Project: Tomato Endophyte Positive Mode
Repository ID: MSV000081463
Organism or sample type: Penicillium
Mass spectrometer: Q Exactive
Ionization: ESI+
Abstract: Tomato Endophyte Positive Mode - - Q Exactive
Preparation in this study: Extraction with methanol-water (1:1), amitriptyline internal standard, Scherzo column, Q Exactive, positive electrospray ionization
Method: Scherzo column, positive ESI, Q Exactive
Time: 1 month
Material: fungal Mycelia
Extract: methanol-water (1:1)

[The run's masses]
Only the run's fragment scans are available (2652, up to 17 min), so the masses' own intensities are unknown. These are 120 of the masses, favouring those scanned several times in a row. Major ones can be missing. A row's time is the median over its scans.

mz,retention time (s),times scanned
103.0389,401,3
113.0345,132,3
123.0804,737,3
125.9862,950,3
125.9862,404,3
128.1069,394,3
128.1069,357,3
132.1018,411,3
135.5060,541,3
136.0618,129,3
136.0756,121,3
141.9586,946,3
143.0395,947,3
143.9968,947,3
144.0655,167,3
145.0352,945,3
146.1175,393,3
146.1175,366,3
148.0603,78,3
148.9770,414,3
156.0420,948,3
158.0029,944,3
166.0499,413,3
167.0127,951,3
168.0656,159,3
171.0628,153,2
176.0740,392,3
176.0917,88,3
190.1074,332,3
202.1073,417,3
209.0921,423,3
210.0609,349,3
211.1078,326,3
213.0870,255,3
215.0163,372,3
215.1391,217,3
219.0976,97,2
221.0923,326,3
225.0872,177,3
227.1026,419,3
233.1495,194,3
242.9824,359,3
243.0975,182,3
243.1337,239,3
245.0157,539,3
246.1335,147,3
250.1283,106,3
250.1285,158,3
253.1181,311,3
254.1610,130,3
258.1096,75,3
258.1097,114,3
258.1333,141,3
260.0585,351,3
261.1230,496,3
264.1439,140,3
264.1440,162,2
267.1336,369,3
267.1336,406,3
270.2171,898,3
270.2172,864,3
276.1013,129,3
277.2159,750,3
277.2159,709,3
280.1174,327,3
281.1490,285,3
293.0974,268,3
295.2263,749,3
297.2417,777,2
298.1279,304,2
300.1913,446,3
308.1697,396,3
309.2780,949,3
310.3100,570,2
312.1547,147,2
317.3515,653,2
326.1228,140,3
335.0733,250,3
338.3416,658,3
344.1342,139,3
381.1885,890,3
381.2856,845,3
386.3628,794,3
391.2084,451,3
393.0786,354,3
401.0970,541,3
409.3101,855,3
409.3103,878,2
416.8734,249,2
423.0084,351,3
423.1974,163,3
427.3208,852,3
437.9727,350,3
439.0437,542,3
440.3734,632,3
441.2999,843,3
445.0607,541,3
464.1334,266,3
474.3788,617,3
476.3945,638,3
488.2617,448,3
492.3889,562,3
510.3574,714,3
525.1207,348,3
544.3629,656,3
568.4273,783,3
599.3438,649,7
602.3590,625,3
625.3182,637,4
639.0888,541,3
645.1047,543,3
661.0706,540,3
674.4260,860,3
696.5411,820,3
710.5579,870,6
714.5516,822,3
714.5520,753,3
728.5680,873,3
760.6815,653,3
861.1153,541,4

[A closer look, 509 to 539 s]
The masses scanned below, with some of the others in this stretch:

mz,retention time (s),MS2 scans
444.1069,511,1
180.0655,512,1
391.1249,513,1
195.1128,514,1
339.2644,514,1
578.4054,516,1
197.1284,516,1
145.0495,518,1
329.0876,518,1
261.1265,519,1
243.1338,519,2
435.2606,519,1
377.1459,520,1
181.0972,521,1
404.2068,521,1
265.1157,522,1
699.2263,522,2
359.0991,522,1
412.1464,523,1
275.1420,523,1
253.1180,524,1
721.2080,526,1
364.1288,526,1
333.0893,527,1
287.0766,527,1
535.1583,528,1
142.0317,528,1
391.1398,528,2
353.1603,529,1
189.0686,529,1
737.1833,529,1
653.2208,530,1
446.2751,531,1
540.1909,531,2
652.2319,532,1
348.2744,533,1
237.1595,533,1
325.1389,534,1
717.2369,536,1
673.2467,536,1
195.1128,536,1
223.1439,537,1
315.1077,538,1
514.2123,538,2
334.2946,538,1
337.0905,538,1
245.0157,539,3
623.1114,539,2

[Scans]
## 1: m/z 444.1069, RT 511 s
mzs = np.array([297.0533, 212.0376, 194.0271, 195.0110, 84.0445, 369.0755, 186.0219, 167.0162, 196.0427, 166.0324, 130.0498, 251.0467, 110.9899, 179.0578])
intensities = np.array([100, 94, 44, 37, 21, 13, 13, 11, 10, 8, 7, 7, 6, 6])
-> Likely formula C17H21N3O9S ([M+H]+, ion C17H22N3O9S+). Class: Carboxylic acids and derivatives.
Peaks:
- 84.0445 C4H6NO+
- 110.9899 C5H3OS+
- 130.0498 C5H8NO3+
- 166.0324 C8H8NOS+
- 167.0162 C8H7O2S+
- 186.0219 C7H8NO3S+
- 194.0271 C9H8NO2S+
- 195.0110 C9H7O3S+
- 196.0427 C9H10NO2S+
- 212.0376 C9H10NO3S+
- 297.0533 C12H13N2O5S+
- 369.0755 C15H17N2O7S+

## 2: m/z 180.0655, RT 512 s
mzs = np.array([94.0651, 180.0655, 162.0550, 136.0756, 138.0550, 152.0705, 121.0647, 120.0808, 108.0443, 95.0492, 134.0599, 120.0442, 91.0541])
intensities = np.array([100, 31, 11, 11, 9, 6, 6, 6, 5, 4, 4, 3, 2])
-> Level 2: 4-Acetamidobenzoic acid | C9H9NO3 | [M+H]+ | CC(=O)Nc1ccc(C(=O)O)cc1. (Benzenoids / Benzene and substituted derivatives).
Peaks:
- 94.0651 C6H8N+
- 120.0442 C7H6NO+
- 134.0599 C8H8NO+
- 136.0756 C8H10NO+
- 138.0550 C7H8NO2+
- 162.0550 C9H8NO2+
- 180.0655 C9H10NO3+ precursor

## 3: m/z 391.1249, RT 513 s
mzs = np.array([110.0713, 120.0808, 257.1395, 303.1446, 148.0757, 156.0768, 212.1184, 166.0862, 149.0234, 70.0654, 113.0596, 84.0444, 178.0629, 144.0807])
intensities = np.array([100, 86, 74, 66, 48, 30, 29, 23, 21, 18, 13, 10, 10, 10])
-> Candidate ion formulas, none certain: C17H19N4O7+ 0.80. Top candidate: [M+H]+ of C17H18N4O7. Under C17H19N4O7+: assigned product ions: 303.1446 C15H19N4O3+, 257.1395 C14H17N4O+, 212.1184 C13H14N3+, 166.0862 C9H12NO2+, 156.0768 C6H10N3O2+, 149.0234 C8H5O3+, 148.0757 C9H10NO+, 144.0807 C10H10N+, 120.0808 C8H10N+, 113.0596 C6H9O2+, 110.0713 C5H8N3+, 84.0444 C4H6NO+, 70.0654 C4H8N+. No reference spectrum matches.

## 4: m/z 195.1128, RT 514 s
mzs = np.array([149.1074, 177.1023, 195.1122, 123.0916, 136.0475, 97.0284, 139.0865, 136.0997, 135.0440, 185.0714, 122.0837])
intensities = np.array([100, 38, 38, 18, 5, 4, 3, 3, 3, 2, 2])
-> Composition C10H15N2O2+; not identified further.
Peaks:
- 97.0284 C5H5O2+
- 123.0916 C7H11N2+
- 149.1074 C9H13N2+
- 177.1023 C10H13N2O+
- 195.1122 C10H15N2O2+ precursor
Ranked candidates for C10H14N2O2 [M+H]+:
- 3-ethyl-4-(1H-imidazol-5-ylmethyl)oxolan-2-one, CCC1C(=O)OCC1Cc1cnc[nH]1: 11%
- Laccarin, CC(O)=C1C(O)=NC2C1=NCCC2C: 7%
- 3-(4,5,6,7-tetrahydro-1H-benzimidazol-2-yl)propanoic acid, O=C(O)CCc1nc2c([nH]1)CCCC2: 4%
- something else: 78%

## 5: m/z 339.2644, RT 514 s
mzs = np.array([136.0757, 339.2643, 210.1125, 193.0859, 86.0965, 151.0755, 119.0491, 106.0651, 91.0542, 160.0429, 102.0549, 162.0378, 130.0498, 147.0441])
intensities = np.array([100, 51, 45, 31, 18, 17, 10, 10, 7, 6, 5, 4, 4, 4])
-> Ion formula probably C19H35N2O3+.
Peaks:
- 86.0965 C5H12N+
- 91.0542 C7H7+
- 102.0549 C4H8NO2+
- 106.0651 C7H8N+
- 119.0491 C8H7O+
- 130.0498 C5H8NO3+
- 136.0757 C8H10NO+
- 147.0441 C9H7O2+
- 151.0755 C9H11O2+
- 210.1125 C11H16NO3+
- 339.2643 C19H35N2O3+ precursor

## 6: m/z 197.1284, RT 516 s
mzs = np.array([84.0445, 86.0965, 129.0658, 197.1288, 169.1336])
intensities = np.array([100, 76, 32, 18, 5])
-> Composition C10H17N2O2+; not identified further. Class: Carboxylic acids and derivatives.
Peaks:
- 84.0445 C4H6NO+
- 86.0965 C5H12N+
- 129.0658 C5H9N2O2+
- 169.1336 C9H17N2O+
- 197.1288 C10H17N2O2+ precursor

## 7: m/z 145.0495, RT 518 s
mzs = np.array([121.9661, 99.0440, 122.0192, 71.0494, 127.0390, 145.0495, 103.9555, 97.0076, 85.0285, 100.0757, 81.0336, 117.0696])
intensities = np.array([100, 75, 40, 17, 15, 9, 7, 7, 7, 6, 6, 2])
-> Composition C6H9O4+; not identified further. Possibly formed in the source. Some main peaks are unassigned, so the spectrum may be mixed.

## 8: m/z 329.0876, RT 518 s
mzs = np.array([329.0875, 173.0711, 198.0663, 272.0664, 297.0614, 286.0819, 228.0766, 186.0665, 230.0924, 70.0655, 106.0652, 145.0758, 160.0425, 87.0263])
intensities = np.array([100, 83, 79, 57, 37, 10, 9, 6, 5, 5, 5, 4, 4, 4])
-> Mass differences fit CH4O to 297.0614, HNCO to 286.0819. Low-mass fragments fit 145.0758 C9H9N2+, 106.0652 C7H8N+, 70.0655 C4H8N+. Candidate ion formulas, none certain: C15H13N4O5+ 0.45. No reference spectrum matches.

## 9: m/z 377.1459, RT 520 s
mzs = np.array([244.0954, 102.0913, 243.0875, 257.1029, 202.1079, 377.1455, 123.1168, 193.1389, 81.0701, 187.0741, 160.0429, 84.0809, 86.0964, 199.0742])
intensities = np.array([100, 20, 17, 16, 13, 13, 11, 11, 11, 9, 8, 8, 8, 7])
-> Tentatively Riboflavin, Cc1cc2nc3c(=O)[nH]c(=O)nc-3n(CC(O)C(O)C(O)CO)c2cc1C (C17H20N4O6, [M+H]+). Class: Pteridines and derivatives.
Peaks:
- 81.0701 C6H9+
- 84.0809 C5H10N+
- 86.0964 C5H12N+
- 102.0913 C5H12NO+
- 123.1168 C9H15+
- 202.1079 C9H16NO4+
- 243.0875 C12H11N4O2+
- 244.0954 C12H12N4O2+•
- 377.1455 C17H21N4O6+ precursor
Ranked candidates for C17H20N4O6 [M+H]+:
- Riboflavin, Cc1cc2nc3c(=O)[nH]c(=O)nc-3n(CC(O)C(O)C(O)CO)c2cc1C: 56%
- something else: 44%

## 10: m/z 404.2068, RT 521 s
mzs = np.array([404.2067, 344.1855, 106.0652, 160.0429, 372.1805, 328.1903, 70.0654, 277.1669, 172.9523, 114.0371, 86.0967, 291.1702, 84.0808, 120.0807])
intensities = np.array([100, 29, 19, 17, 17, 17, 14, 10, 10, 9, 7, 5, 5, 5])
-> Ion formula probably C22H30NO6+.
Peaks:
- 70.0654 C4H8N+
- 84.0808 C5H10N+
- 86.0967 C5H12N+
- 106.0652 C7H8N+
- 120.0807 C8H10N+
- 277.1669 C16H23NO3+•
- 328.1903 C20H26NO3+
- 344.1855 C20H26NO4+
- 372.1805 C21H26NO5+
- 404.2067 C22H30NO6+ precursor

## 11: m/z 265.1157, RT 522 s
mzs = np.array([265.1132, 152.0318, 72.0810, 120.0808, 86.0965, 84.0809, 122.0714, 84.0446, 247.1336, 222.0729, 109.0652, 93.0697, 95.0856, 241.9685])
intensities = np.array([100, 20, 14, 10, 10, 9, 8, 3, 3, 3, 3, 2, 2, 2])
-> Low-mass fragments fit 122.0714 C6H8N3+, 120.0808 C8H10N+, 109.0652 C7H9O+, 95.0856 C7H11+, 93.0697 C7H9+, 86.0965 C5H12N+, 84.0809 C5H10N+, 84.0446 C4H6NO+, 72.0810 C4H10N+. Often a marker: 120.0808 (phenylalanine immonium), 86.0965 (leucine or isoleucine immonium), 84.0809 (lysine or pipecolate immonium); isomers are possible. Formula: undetermined. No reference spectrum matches.

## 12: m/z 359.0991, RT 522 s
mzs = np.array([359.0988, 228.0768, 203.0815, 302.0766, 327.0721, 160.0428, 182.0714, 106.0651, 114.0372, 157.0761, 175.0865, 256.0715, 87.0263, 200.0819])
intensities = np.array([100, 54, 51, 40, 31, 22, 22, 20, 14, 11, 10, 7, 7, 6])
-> Mass differences fit CH4O to 327.0721. Low-mass fragments fit 157.0761 C10H9N2+, 106.0651 C7H8N+. Candidate ion formulas, none certain: C16H15N4O6+ 0.12. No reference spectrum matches.

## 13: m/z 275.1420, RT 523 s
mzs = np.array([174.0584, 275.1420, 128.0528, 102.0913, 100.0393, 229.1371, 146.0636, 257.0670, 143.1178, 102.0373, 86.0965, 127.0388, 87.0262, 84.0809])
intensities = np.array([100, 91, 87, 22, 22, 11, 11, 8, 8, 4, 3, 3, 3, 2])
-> Ion formula probably C12H23N2O3S+.
Peaks:
- 100.0393 C4H6NO2+
- 102.0913 C5H12NO+
- 128.0528 C6H10NS+
- 143.1178 C7H15N2O+
- 146.0636 C6H12NOS+
- 174.0584 C7H12NO2S+
- 229.1371 C11H21N2OS+
- 275.1420 C12H23N2O3S+ precursor

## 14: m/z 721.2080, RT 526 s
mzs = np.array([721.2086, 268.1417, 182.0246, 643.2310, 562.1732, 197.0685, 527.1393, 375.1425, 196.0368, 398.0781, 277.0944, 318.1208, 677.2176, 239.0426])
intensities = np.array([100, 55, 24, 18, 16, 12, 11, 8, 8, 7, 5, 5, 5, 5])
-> [M+Na]+ of C32H38N6O8S2; probably CC1(C)SC(C(NC(=O)C(N)c2ccccc2)C(=O)NC(C(=O)NC2C(=O)N3C2SC(C)(C)C3C(=O)O)c2ccccc2)NC1C(=O)O or a near isomer. Class: Peptidomimetics.
Peaks:
- 196.0368 C10H7NNaO2+
- 197.0685 C10H10N2NaO+
- 268.1417 C14H19N3NaO+
- 643.2310 C31H36N6NaO6S+
- 677.2176 C31H38N6NaO6S2+
- 721.2086 C32H38N6NaO8S2+ precursor

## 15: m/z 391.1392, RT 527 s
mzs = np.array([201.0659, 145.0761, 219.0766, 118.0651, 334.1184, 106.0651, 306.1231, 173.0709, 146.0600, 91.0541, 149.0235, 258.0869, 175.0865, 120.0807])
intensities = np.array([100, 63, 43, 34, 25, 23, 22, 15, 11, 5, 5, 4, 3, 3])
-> Ion formula probably C21H19N4O4+.
Peaks:
- 91.0541 C7H7+
- 106.0651 C7H8N+
- 118.0651 C8H8N+
- 145.0761 C9H9N2+
- 146.0600 C9H8NO+
- 149.0235 C8H5O3+
- 173.0709 C10H9N2O+
- 201.0659 C11H9N2O2+
- 219.0766 C11H11N2O3+
- 258.0869 C13H12N3O3+
- 306.1231 C18H16N3O2+
- 334.1184 C19H16N3O3+

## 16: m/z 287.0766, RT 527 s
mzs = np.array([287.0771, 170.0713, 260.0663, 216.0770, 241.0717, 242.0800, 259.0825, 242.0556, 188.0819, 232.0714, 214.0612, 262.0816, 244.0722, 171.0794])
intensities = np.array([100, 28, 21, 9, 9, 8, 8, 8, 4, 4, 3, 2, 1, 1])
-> Ion formula probably C13H11N4O4+. Class: Pteridines and derivatives.
Peaks:
- 170.0713 C10H8N3+
- 188.0819 C10H10N3O+
- 214.0612 C11H8N3O2+
- 216.0770 C11H10N3O2+
- 232.0714 C11H10N3O3+
- 241.0717 C12H9N4O2+
- 242.0556 C12H8N3O3+
- 242.0800 C12H10N4O2+•
- 244.0722 C12H10N3O3+
- 259.0825 C12H11N4O3+
- 260.0663 C12H10N3O4+
- 287.0771 C13H11N4O4+ precursor

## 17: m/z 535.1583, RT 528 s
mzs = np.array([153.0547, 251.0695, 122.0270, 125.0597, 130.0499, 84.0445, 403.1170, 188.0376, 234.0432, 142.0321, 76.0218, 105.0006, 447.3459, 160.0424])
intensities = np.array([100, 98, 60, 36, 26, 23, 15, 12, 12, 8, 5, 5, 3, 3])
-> Mass differences fit C5H8O4 to 403.1170. Low-mass fragments fit 153.0547 C8H9O3+, 130.0499 C5H8NO3+, 125.0597 C7H9O2+, 84.0445 C4H6NO+. Often a marker: 84.0445 (glutamate or glutamine fragment); isomers are possible. Formula: undetermined. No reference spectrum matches.

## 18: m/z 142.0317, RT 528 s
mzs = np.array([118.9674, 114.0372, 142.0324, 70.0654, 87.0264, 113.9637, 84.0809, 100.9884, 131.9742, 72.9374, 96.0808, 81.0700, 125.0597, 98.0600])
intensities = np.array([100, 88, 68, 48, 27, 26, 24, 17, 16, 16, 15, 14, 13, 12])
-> Ion formula probably C6H8NOS+.

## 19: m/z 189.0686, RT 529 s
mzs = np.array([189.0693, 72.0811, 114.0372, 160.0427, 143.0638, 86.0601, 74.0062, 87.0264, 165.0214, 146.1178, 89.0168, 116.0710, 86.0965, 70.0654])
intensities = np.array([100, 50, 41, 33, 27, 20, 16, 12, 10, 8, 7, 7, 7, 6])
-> Likely formula C7H12N2O2S ([M+H]+, ion C7H13N2O2S+). Class: Carboxylic acids and derivatives.
Peaks:
- 70.0654 C4H8N+
- 72.0811 C4H10N+
- 74.0062 C2H4NS+
- 86.0601 C4H8NO+
- 86.0965 C5H12N+
- 87.0264 C4H7S+
- 89.0168 C2H5N2S+
- 114.0372 C5H8NS+
- 116.0710 C5H10NO2+
- 143.0638 C6H11N2S+
- 160.0427 C6H10NO2S+
- 189.0693 C7H13N2O2S+ precursor
Ranked candidates for C7H12N2O2S [M+H]+:
- CC1(C)SC(C=N)NC1C(=O)O (in silico): 13%
- something else: 87%

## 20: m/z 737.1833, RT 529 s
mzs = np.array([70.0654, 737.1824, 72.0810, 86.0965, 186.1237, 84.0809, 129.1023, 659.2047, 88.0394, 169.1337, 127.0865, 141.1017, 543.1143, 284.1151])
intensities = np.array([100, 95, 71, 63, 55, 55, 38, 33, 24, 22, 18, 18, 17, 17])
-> Comes out with scan 14, and together they fit one molecule, C32H38N6O8S2, as [M+Na]+ there and [M+K]+ here. So this ion is probably C32H38KN6O8S2+.
Peaks:
- 70.0654 C4H8N+
- 72.0810 C4H10N+
- 84.0809 C5H10N+
- 86.0965 C5H12N+
- 88.0394 C3H6NO2+
- 127.0865 C6H11N2O+
- 129.1023 C6H13N2O+
- 141.1017 C7H13N2O+
- 169.1337 C9H17N2O+
- 186.1237 C8H16N3O2+
- 659.2047 C31H36KN6O6S+
- 737.1824 C32H38KN6O8S2+ precursor

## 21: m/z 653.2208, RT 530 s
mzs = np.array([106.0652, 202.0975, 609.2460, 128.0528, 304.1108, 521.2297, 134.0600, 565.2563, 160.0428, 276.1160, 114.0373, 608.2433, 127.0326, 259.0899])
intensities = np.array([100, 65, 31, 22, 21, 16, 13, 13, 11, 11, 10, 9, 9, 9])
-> Low-mass fragments fit 106.0652 C7H8N+. Formula: undetermined. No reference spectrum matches.

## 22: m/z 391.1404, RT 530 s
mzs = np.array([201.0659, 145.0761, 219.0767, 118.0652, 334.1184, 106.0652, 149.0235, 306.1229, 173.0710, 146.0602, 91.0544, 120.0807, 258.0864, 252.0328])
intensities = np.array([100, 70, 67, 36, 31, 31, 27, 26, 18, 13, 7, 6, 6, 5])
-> Ion formula probably C21H19N4O4+.
Peaks:
- 91.0544 C7H7+
- 106.0652 C7H8N+
- 118.0652 C8H8N+
- 120.0807 C8H10N+
- 145.0761 C9H9N2+
- 146.0602 C9H8NO+
- 149.0235 C8H5O3+
- 173.0710 C10H9N2O+
- 201.0659 C11H9N2O2+
- 219.0767 C11H11N2O3+
- 258.0864 C13H12N3O3+
- 306.1229 C18H16N3O2+
- 334.1184 C19H16N3O3+

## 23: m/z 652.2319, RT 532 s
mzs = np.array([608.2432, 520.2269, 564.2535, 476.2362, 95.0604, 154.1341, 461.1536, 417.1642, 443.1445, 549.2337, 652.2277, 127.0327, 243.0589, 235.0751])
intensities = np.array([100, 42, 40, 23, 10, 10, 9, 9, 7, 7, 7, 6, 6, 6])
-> Mass differences fit CO2 to 608.2432. Low-mass fragments fit 154.1341 C8H16N3+, 95.0604 C5H7N2+. Candidate ion formulas, none certain: C33H38N3O9S+ 0.11. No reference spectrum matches.

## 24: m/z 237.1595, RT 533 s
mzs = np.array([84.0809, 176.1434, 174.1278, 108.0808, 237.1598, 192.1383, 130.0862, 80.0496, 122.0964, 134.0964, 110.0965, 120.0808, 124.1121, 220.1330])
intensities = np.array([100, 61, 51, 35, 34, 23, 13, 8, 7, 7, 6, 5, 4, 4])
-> Composition C13H21N2O2+; not identified further. Class: Carboxylic acids and derivatives.
Peaks:
- 80.0496 C5H6N+
- 84.0809 C5H10N+
- 108.0808 C7H10N+
- 110.0965 C7H12N+
- 120.0808 C8H10N+
- 122.0964 C8H12N+
- 124.1121 C8H14N+
- 130.0862 C6H12NO2+
- 134.0964 C9H12N+
- 174.1278 C12H16N+
- 176.1434 C12H18N+
- 192.1383 C12H18NO+
- 237.1598 C13H21N2O2+ precursor

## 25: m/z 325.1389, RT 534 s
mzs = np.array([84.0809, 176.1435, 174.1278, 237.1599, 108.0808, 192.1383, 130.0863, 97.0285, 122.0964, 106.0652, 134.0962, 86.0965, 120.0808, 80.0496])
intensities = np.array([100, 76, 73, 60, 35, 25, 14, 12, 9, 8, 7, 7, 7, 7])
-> Ion C15H21N2O6+; neutral C15H20N2O6, RDBE 7; structure open.
Peaks:
- 80.0496 C5H6N+
- 84.0809 C5H10N+
- 86.0965 C5H12N+
- 97.0285 C5H5O2+
- 106.0652 C7H8N+
- 108.0808 C7H10N+
- 120.0808 C8H10N+
- 122.0964 C8H12N+
- 130.0863 C6H12NO2+
- 134.0962 C9H12N+
- 174.1278 C12H16N+
- 176.1435 C12H18N+
- 192.1383 C12H18NO+
- 237.1599 C13H21N2O2+

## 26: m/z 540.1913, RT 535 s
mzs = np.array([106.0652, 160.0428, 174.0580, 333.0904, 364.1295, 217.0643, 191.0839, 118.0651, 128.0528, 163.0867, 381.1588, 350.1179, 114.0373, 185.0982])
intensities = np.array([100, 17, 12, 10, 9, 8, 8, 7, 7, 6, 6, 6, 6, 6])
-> Likely formula C26H29N5O6S ([M+H]+, ion C26H30N5O6S+). Class: Peptidomimetics.
Peaks:
- 106.0652 C7H8N+
- 114.0373 C5H8NS+
- 118.0651 C8H8N+
- 128.0528 C6H10NS+
- 160.0428 C6H10NO2S+
- 163.0867 C9H11N2O+
- 174.0580 C7H12NO2S+

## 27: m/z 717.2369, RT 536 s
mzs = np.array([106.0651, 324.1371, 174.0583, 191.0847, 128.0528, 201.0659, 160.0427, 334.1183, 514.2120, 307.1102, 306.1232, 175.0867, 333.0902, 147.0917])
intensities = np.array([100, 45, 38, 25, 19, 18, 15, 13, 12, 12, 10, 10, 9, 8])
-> Composition C32H41N6O9S2+; not identified further. Class: Carboxylic acids and derivatives.
Peaks:
- 106.0651 C7H8N+
- 128.0528 C6H10NS+
- 147.0917 C9H11N2+
- 160.0427 C6H10NO2S+
- 174.0583 C7H12NO2S+
- 175.0867 C10H11N2O+

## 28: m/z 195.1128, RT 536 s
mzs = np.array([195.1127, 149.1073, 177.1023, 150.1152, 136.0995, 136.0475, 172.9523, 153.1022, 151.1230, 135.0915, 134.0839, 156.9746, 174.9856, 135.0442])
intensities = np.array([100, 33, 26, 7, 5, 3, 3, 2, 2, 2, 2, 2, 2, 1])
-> Likely formula C10H14N2O2 ([M+H]+, ion C10H15N2O2+).
Peaks:
- 135.0442 C8H7O2+
- 135.0915 C8H11N2+
- 136.0995 C8H12N2+•
- 149.1073 C9H13N2+
- 150.1152 C9H14N2+•
- 151.1230 C9H15N2+
- 153.1022 C8H13N2O+
- 177.1023 C10H13N2O+
- 195.1127 C10H15N2O2+ precursor
Ranked candidates for C10H14N2O2 [M+H]+:
- Cc1nc(C)c(CCC(=O)O)nc1C (in silico): 14%
- something else: 86%

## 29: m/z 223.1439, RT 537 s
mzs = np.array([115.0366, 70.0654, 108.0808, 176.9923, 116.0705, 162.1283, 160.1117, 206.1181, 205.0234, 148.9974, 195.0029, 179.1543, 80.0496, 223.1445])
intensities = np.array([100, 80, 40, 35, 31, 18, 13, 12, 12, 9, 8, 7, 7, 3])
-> Ion formula probably C12H19N2O2+.
Peaks:
- 70.0654 C4H8N+
- 80.0496 C5H6N+
- 108.0808 C7H10N+
- 116.0705 C5H10NO2+
- 160.1117 C11H14N+
- 162.1283 C11H16N+
- 179.1543 C11H19N2+
- 206.1181 C12H16NO2+
- 223.1445 C12H19N2O2+ precursor

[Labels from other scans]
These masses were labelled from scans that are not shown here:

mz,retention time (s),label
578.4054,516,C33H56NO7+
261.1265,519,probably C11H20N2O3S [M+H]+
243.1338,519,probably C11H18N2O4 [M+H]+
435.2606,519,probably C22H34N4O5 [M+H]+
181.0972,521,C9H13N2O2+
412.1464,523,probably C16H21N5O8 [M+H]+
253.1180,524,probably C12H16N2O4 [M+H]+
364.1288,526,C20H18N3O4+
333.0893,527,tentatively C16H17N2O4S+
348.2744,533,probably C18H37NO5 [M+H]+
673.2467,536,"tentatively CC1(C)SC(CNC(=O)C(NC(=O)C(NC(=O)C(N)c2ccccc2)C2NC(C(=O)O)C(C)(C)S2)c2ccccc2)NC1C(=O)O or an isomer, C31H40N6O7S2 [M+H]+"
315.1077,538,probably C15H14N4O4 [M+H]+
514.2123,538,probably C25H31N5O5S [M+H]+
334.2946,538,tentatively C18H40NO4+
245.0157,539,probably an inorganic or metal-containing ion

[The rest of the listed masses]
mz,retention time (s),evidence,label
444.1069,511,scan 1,probably C17H21N3O9S [M+H]+
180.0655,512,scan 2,"putatively 4-Acetamidobenzoic acid, C9H9NO3 [M+H]+"
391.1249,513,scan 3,no label
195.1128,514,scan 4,C10H15N2O2+
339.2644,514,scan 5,tentatively C19H35N2O3+
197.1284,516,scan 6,C10H17N2O2+
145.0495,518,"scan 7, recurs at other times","probably C6H9O4+ (the spectrum may be mixed) (perhaps background, or a peak's tail)"
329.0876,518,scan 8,no label
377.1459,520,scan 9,"tentatively Riboflavin, C17H20N4O6 [M+H]+"
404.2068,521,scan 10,tentatively C22H30NO6+
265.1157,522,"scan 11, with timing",probably [M+Na]+ of the molecule that gives 243.1338 (C11H18N2O4)
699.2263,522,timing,probably [M+H]+ of the molecule that gives 721.2080 (C32H38N6O8S2)
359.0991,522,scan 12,no label
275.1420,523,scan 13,tentatively C12H23N2O3S+
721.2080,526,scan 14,"likely CC1(C)SC(C(NC(=O)C(N)c2ccccc2)C(=O)NC(C(=O)NC2C(=O)N3C2SC(C)(C)C3C(=O)O)c2ccccc2)NC1C(=O)O or an isomer, C32H38N6O8S2 [M+Na]+"
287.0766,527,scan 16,tentatively C13H11N4O4+
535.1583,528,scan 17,no label
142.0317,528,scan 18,tentatively C6H8NOS+
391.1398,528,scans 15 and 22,tentatively C21H19N4O4+
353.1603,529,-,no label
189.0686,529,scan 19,probably C7H12N2O2S [M+H]+
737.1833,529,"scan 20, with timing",probably [M+K]+ of the molecule that gives 721.2080 (C32H38N6O8S2)
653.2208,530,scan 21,no label
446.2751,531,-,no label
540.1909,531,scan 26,probably C26H29N5O6S [M+H]+
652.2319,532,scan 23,no label
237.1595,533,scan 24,C13H21N2O2+
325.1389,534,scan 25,C15H21N2O6+
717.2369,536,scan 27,C32H41N6O9S2+
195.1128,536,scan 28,probably C10H14N2O2 [M+H]+
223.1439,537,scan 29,tentatively C12H19N2O2+
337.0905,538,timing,probably [M+Na]+ of the molecule that gives 315.1077 (C15H14N4O4)
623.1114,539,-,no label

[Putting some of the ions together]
- At 519 s, 2 masses probably come from one molecule, C11H18N2O4: 243.1338 [M+H]+ and 265.1157 [M+Na]+.
- At 526 s, 3 masses probably come from one molecule, likely CC1(C)SC(C(NC(=O)C(N)c2ccccc2)C(=O)NC(C(=O)NC2C(=O)N3C2SC(C)(C)C3C(=O)O)c2ccccc2)NC1C(=O)O or an isomer (C32H38N6O8S2): 721.2080 [M+Na]+, 699.2263 [M+H]+ and 737.1833 [M+K]+.
- At 538 s, 2 masses probably come from one molecule, C15H14N4O4: 315.1077 [M+H]+ and 337.0905 [M+Na]+.